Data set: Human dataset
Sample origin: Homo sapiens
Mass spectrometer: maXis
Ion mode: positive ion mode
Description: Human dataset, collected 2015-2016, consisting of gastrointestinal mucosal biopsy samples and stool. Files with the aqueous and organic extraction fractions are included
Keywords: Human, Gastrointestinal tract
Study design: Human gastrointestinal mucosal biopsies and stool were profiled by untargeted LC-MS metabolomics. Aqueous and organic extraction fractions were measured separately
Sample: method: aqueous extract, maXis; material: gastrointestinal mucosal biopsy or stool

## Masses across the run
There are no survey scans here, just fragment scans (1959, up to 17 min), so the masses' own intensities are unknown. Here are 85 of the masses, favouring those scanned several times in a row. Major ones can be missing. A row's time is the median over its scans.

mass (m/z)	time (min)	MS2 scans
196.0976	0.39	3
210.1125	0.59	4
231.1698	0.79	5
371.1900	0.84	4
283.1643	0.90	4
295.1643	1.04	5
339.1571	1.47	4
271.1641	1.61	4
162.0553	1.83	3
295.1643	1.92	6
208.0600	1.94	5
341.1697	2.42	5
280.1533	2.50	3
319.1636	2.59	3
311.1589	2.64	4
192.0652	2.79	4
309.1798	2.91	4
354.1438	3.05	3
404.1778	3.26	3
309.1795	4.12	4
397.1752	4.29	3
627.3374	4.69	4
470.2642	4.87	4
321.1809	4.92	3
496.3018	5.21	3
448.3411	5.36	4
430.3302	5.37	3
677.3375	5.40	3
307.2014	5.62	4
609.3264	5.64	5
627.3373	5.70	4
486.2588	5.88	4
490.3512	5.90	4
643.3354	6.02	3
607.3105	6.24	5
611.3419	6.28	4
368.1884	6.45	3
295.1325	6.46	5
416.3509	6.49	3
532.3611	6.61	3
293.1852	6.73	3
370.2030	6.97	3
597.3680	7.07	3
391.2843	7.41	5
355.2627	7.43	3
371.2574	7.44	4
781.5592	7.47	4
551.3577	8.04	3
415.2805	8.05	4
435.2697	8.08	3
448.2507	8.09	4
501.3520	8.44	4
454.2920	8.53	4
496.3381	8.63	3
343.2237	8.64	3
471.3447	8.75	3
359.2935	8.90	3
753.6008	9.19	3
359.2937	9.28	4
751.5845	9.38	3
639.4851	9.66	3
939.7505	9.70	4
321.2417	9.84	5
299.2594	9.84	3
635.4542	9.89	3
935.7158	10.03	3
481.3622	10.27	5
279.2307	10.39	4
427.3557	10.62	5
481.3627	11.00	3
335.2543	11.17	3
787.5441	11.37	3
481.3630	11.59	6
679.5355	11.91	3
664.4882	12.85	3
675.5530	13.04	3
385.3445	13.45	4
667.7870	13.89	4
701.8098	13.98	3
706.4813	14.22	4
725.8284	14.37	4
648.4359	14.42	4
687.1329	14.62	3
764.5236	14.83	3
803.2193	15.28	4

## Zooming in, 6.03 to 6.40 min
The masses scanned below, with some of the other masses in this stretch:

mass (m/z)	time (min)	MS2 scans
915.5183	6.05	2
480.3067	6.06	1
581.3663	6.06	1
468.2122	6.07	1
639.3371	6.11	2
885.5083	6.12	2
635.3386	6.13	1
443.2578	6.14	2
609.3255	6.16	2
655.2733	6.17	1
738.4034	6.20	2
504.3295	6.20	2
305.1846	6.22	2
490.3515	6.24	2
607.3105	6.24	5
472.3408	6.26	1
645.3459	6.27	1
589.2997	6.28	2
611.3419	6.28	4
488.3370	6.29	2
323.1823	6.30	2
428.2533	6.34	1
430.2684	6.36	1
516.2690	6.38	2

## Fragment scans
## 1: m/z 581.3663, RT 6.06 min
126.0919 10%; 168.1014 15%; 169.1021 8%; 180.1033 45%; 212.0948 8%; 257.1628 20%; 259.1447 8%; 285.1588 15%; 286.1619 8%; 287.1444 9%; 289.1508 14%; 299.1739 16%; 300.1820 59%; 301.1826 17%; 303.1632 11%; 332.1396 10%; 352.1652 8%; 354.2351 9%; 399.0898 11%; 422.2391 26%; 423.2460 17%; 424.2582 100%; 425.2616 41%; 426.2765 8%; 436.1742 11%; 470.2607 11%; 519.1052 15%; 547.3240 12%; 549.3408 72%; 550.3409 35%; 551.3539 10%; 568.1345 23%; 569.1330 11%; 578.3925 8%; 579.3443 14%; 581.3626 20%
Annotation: Mass differences fit CH4O to 549.3408. By mass alone: 126.0919 C7H12NO+.

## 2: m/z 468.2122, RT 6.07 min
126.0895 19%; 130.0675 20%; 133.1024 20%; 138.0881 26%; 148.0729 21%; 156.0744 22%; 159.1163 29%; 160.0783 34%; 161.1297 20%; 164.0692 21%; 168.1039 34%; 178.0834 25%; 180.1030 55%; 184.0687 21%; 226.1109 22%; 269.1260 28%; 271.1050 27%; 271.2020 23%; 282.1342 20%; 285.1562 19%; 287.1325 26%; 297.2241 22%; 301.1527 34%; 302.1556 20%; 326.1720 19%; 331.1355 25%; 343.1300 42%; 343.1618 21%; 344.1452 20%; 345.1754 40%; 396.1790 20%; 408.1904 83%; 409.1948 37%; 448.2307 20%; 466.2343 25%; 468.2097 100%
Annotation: Mass differences fit C2H4O2 to 408.1904. Tentative composition C25H30N3O6+. A better scan would help confirm this.

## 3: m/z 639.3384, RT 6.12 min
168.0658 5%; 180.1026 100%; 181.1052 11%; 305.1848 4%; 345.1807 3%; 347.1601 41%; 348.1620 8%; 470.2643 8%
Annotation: Likely formula C34H46N4O8 ([M+H]+, ion C34H47N4O8+). Likely class: Tetrapyrroles and derivatives.

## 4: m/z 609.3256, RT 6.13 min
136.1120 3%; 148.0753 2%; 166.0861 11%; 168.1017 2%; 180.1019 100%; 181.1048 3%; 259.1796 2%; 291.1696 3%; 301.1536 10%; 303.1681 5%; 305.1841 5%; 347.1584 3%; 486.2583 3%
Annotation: Tentative composition C33H45N4O7+. Likely class: Tetrapyrroles and derivatives.
Ranked candidates for C33H44N4O7 [M+H]+:
  C=CC1=C(C)C(Cc2[nH]c(Cc3[nH]c(CC4NC(=O)C(C)C4CCO)c(C)c3CCC(=O)O)c(CCC(=O)O)c2C)NC1=O (0.19)
  CCC1=C(C)C(O)(Cc2[nH]c(Cc3[nH]c(CC4NC(=O)C(C)=C4CC)c(C)c3CCC(=O)O)c(CCC(=O)O)c2C)NC1=O (0.04)
  none of these (0.77)

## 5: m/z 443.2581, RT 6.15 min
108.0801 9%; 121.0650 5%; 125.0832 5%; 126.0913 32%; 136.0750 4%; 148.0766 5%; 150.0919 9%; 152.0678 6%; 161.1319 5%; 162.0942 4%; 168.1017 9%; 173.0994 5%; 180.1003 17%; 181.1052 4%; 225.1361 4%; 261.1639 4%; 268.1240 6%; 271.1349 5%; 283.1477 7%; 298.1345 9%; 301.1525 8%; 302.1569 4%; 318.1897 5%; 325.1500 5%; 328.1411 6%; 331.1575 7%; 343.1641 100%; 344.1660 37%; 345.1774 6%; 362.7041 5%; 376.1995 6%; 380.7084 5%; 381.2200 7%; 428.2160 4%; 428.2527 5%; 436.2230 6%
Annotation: By mass alone: 161.1319 C12H17+, 150.0919 C9H12NO+, 126.0913 C7H12NO+, 121.0650 C8H9O+, 108.0801 C7H10N+.

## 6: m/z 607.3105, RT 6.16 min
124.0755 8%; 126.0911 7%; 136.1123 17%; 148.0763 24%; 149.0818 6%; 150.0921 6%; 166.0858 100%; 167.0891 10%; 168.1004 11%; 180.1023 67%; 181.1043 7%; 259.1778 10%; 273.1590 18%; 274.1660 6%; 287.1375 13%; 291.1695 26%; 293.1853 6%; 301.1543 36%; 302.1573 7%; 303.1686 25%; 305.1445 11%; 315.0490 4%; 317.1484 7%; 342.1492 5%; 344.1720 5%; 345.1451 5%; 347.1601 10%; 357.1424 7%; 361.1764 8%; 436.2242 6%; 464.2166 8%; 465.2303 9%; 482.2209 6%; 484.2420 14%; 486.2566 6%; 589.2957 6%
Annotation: Tentative composition C33H43N4O7+. Likely class: Tetrapyrroles and derivatives. A better scan would help confirm this.

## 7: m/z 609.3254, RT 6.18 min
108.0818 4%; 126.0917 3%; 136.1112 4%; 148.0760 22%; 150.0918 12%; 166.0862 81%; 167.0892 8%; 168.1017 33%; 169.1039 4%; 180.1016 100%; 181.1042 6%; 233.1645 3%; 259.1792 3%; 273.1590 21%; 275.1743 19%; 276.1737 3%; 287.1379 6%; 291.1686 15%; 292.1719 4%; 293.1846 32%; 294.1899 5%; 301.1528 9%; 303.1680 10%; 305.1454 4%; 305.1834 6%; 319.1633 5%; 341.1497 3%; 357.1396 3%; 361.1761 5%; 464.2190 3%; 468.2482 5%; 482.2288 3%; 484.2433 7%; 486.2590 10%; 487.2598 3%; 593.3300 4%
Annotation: Likely formula C33H44N4O7 ([M+H]+, ion C33H45N4O7+). Likely class: Tetrapyrroles and derivatives.
Ranked candidates for C33H44N4O7 [M+H]+:
  CCC1=C(C)C(Cc2[nH]c(Cc3[nH]c(CC4NC(=O)C(C)=C4CCO)c(C)c3CCC(=O)O)c(CCC(=O)O)c2C)NC1=O (0.10)
  none of these (0.90)

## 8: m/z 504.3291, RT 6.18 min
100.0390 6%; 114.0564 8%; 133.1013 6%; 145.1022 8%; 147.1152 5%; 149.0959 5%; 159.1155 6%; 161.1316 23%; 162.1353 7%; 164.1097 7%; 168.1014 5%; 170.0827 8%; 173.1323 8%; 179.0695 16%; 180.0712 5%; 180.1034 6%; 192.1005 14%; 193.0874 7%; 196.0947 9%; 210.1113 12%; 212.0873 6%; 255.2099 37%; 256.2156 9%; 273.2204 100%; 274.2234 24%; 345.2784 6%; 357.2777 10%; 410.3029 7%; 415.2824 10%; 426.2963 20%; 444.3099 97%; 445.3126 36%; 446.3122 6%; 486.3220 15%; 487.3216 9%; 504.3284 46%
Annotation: Likely formula C29H45NO6 ([M+H]+, ion C29H46NO6+). Likely class: Steroids and steroid derivatives.
Ranked candidates for C29H45NO6 [M+H]+:
  CC(=O)OC1CC(C(=O)O)CNC12OC1CC3C4CCC5CC(O)CCC5(C)C4CCC3(C)C1C2C (in silico) (0.11)
  none of these (0.89)

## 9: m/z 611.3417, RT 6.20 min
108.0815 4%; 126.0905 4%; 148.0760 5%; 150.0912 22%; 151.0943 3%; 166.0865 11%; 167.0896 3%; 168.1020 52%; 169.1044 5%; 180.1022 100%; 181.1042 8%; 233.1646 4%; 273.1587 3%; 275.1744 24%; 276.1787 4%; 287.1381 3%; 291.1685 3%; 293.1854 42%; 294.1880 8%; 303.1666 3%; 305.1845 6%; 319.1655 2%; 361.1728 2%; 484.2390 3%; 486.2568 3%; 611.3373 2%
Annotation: Likely formula C33H46N4O7 ([M+H]+, ion C33H47N4O7+). Likely class: Tetrapyrroles and derivatives.

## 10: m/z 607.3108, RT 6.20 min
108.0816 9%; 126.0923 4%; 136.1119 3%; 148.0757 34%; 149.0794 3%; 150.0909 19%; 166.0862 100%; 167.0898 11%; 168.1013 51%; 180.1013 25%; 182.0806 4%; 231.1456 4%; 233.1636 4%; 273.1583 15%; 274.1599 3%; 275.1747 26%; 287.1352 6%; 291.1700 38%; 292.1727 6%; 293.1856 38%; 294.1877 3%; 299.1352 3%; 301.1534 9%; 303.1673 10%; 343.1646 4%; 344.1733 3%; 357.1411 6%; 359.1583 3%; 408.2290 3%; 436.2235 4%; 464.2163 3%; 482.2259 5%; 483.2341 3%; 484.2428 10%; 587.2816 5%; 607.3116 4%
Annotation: Tentative composition C33H43N4O7+. Likely class: Tetrapyrroles and derivatives.

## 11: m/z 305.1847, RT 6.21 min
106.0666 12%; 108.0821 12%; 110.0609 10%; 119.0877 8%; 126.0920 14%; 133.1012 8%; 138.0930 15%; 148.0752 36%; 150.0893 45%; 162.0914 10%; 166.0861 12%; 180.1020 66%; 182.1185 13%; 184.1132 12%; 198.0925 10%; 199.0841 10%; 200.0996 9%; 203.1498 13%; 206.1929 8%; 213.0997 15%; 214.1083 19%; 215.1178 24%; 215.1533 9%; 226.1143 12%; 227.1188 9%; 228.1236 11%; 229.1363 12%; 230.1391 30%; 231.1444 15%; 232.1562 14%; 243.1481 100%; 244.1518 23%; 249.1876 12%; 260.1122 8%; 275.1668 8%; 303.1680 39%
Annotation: Tentative composition C17H25N2O3+.

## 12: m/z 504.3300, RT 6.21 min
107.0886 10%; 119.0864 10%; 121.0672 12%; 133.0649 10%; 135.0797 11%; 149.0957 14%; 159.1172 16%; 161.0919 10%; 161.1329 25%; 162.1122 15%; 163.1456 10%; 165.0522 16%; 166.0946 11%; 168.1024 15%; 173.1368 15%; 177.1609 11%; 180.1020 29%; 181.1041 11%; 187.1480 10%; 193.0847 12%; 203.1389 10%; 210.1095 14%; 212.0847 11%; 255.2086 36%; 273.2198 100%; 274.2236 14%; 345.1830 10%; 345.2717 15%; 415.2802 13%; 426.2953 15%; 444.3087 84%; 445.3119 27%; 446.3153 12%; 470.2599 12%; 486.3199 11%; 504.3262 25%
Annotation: Mass differences fit H2O to 486.3199, C2H4O2 to 444.3087. Tentative composition C29H46NO6+.

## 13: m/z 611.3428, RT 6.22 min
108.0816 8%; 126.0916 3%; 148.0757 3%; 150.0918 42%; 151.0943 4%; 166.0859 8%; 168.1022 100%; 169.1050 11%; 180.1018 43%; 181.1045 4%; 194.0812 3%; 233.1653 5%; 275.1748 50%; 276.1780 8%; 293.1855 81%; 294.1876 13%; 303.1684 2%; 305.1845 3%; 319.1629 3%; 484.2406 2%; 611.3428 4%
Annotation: Tentative composition C33H47N4O7+. Likely class: Tetrapyrroles and derivatives.

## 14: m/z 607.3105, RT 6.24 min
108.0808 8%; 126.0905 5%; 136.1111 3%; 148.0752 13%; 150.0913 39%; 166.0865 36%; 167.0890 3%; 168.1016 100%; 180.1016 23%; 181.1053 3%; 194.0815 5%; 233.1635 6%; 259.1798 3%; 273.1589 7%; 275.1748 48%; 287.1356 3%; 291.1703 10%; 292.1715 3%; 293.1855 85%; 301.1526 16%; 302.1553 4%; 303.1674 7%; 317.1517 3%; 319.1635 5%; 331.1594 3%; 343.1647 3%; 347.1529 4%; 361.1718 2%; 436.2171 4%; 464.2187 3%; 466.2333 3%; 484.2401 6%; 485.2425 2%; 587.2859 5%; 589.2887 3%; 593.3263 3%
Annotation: Likely formula C33H42N4O7 ([M+H]+, ion C33H43N4O7+).

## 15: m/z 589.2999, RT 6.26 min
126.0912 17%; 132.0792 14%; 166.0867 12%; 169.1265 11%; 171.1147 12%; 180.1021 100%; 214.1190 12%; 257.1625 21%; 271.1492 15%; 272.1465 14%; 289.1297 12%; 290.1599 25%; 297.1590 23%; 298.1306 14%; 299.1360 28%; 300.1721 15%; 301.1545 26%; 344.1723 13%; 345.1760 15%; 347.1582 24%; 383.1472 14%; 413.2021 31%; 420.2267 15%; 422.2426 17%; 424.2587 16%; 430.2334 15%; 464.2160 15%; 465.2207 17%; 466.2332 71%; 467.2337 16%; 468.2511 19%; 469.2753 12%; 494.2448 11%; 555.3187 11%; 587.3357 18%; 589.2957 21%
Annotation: Elutes with scan 14, and together they fit one molecule, C33H42N4O7, as [M+H]+ there and [M+H-H2O]+ here. That would make the ion C33H41N4O6+.
Ranked candidates for C33H40N4O6 [M+H]+:
  C=CC1=C(C)C(CC2=NC(=Cc3[nH]c(CC4NC(=O)C(C)=C4CC)c(C)c3CCC(=O)O)C(CCC(=O)O)=C2C)NC1=O (0.20)
  CCC1=C(C)C(=Cc2[nH]c(Cc3[nH]c(C=C4NC(=O)C(C)=C4CC)c(C)c3CCC(=O)O)c(CCC(=O)O)c2C)NC1=O (0.04)
  none of these (0.76)

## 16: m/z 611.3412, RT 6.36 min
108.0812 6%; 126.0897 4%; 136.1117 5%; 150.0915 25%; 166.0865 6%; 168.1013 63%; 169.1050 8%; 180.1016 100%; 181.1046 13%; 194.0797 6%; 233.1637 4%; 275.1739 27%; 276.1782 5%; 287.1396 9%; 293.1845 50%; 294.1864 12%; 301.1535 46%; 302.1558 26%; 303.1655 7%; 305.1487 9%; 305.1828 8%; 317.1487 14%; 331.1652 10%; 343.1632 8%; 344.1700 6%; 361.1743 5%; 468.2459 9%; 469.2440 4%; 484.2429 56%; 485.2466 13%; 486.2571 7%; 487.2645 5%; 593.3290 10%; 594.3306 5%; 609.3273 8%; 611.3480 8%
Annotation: Likely formula C33H46N4O7 ([M+H]+, ion C33H47N4O7+). Likely class: Tetrapyrroles and derivatives.

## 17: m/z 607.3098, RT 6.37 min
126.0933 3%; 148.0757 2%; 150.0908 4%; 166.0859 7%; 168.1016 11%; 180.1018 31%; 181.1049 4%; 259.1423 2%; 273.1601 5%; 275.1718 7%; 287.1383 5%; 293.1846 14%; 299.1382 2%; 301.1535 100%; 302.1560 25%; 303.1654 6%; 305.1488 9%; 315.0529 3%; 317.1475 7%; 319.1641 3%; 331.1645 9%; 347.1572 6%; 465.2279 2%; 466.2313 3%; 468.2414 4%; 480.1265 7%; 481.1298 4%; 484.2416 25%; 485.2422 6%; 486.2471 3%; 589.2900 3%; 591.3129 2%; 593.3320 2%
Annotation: Likely formula C33H42N4O7 ([M+H]+, ion C33H43N4O7+). Likely class: Tetrapyrroles and derivatives.
Ranked candidates for C33H42N4O7 [M+H]+:
  C=CC1=C(C)C(Cc2[nH]c(Cc3[nH]c(C=C4NC(=O)C(C)C4CC)c(C)c3CC(O)C(=O)O)c(CCC(=O)O)c2C)NC1=O (0.05)
  C=CC1=C(C)C(Cc2[nH]c(Cc3[nH]c(C=C4NC(=O)C(C)C4CCO)c(C)c3CCC(=O)O)c(CCC(=O)O)c2C)NC1=O (0.04)
  C=CC1=C(C)C(Cc2[nH]c(Cc3[nH]c(CC4NC(=O)C(C)=C4C(C)O)c(C)c3CCC(=O)O)c(CCC(=O)O)c2C)NC1=O (in silico) (0.03)
  none of these (0.88)

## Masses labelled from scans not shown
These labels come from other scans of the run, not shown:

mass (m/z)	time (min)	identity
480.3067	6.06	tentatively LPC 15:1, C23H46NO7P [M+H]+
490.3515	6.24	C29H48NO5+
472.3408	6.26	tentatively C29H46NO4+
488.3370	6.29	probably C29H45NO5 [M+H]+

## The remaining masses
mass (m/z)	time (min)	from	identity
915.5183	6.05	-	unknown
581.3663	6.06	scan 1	unknown
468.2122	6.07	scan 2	tentatively C25H30N3O6+
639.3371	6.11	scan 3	probably C34H46N4O8 [M+H]+
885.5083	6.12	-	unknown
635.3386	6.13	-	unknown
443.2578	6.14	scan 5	unknown
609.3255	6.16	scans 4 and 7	probably C33H44N4O7 [M+H]+
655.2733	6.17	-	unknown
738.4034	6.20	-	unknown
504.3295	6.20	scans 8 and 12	probably C29H45NO6 [M+H]+
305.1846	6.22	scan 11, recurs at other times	tentatively C17H25N2O3+ (perhaps background, or a peak's tail)
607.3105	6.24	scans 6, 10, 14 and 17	probably C33H42N4O7 [M+H]+
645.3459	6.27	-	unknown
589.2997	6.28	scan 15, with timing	probably [M+H-H2O]+ of the molecule that gives 607.3105 (C33H42N4O7)
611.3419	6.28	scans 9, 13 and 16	probably C33H46N4O7 [M+H]+
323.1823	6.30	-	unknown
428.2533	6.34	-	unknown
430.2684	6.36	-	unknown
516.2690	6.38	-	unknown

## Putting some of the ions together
- At 6.24 min, 2 masses probably come from one molecule, C33H42N4O7: 607.3105 [M+H]+ and 589.2997 [M+H-H2O]+.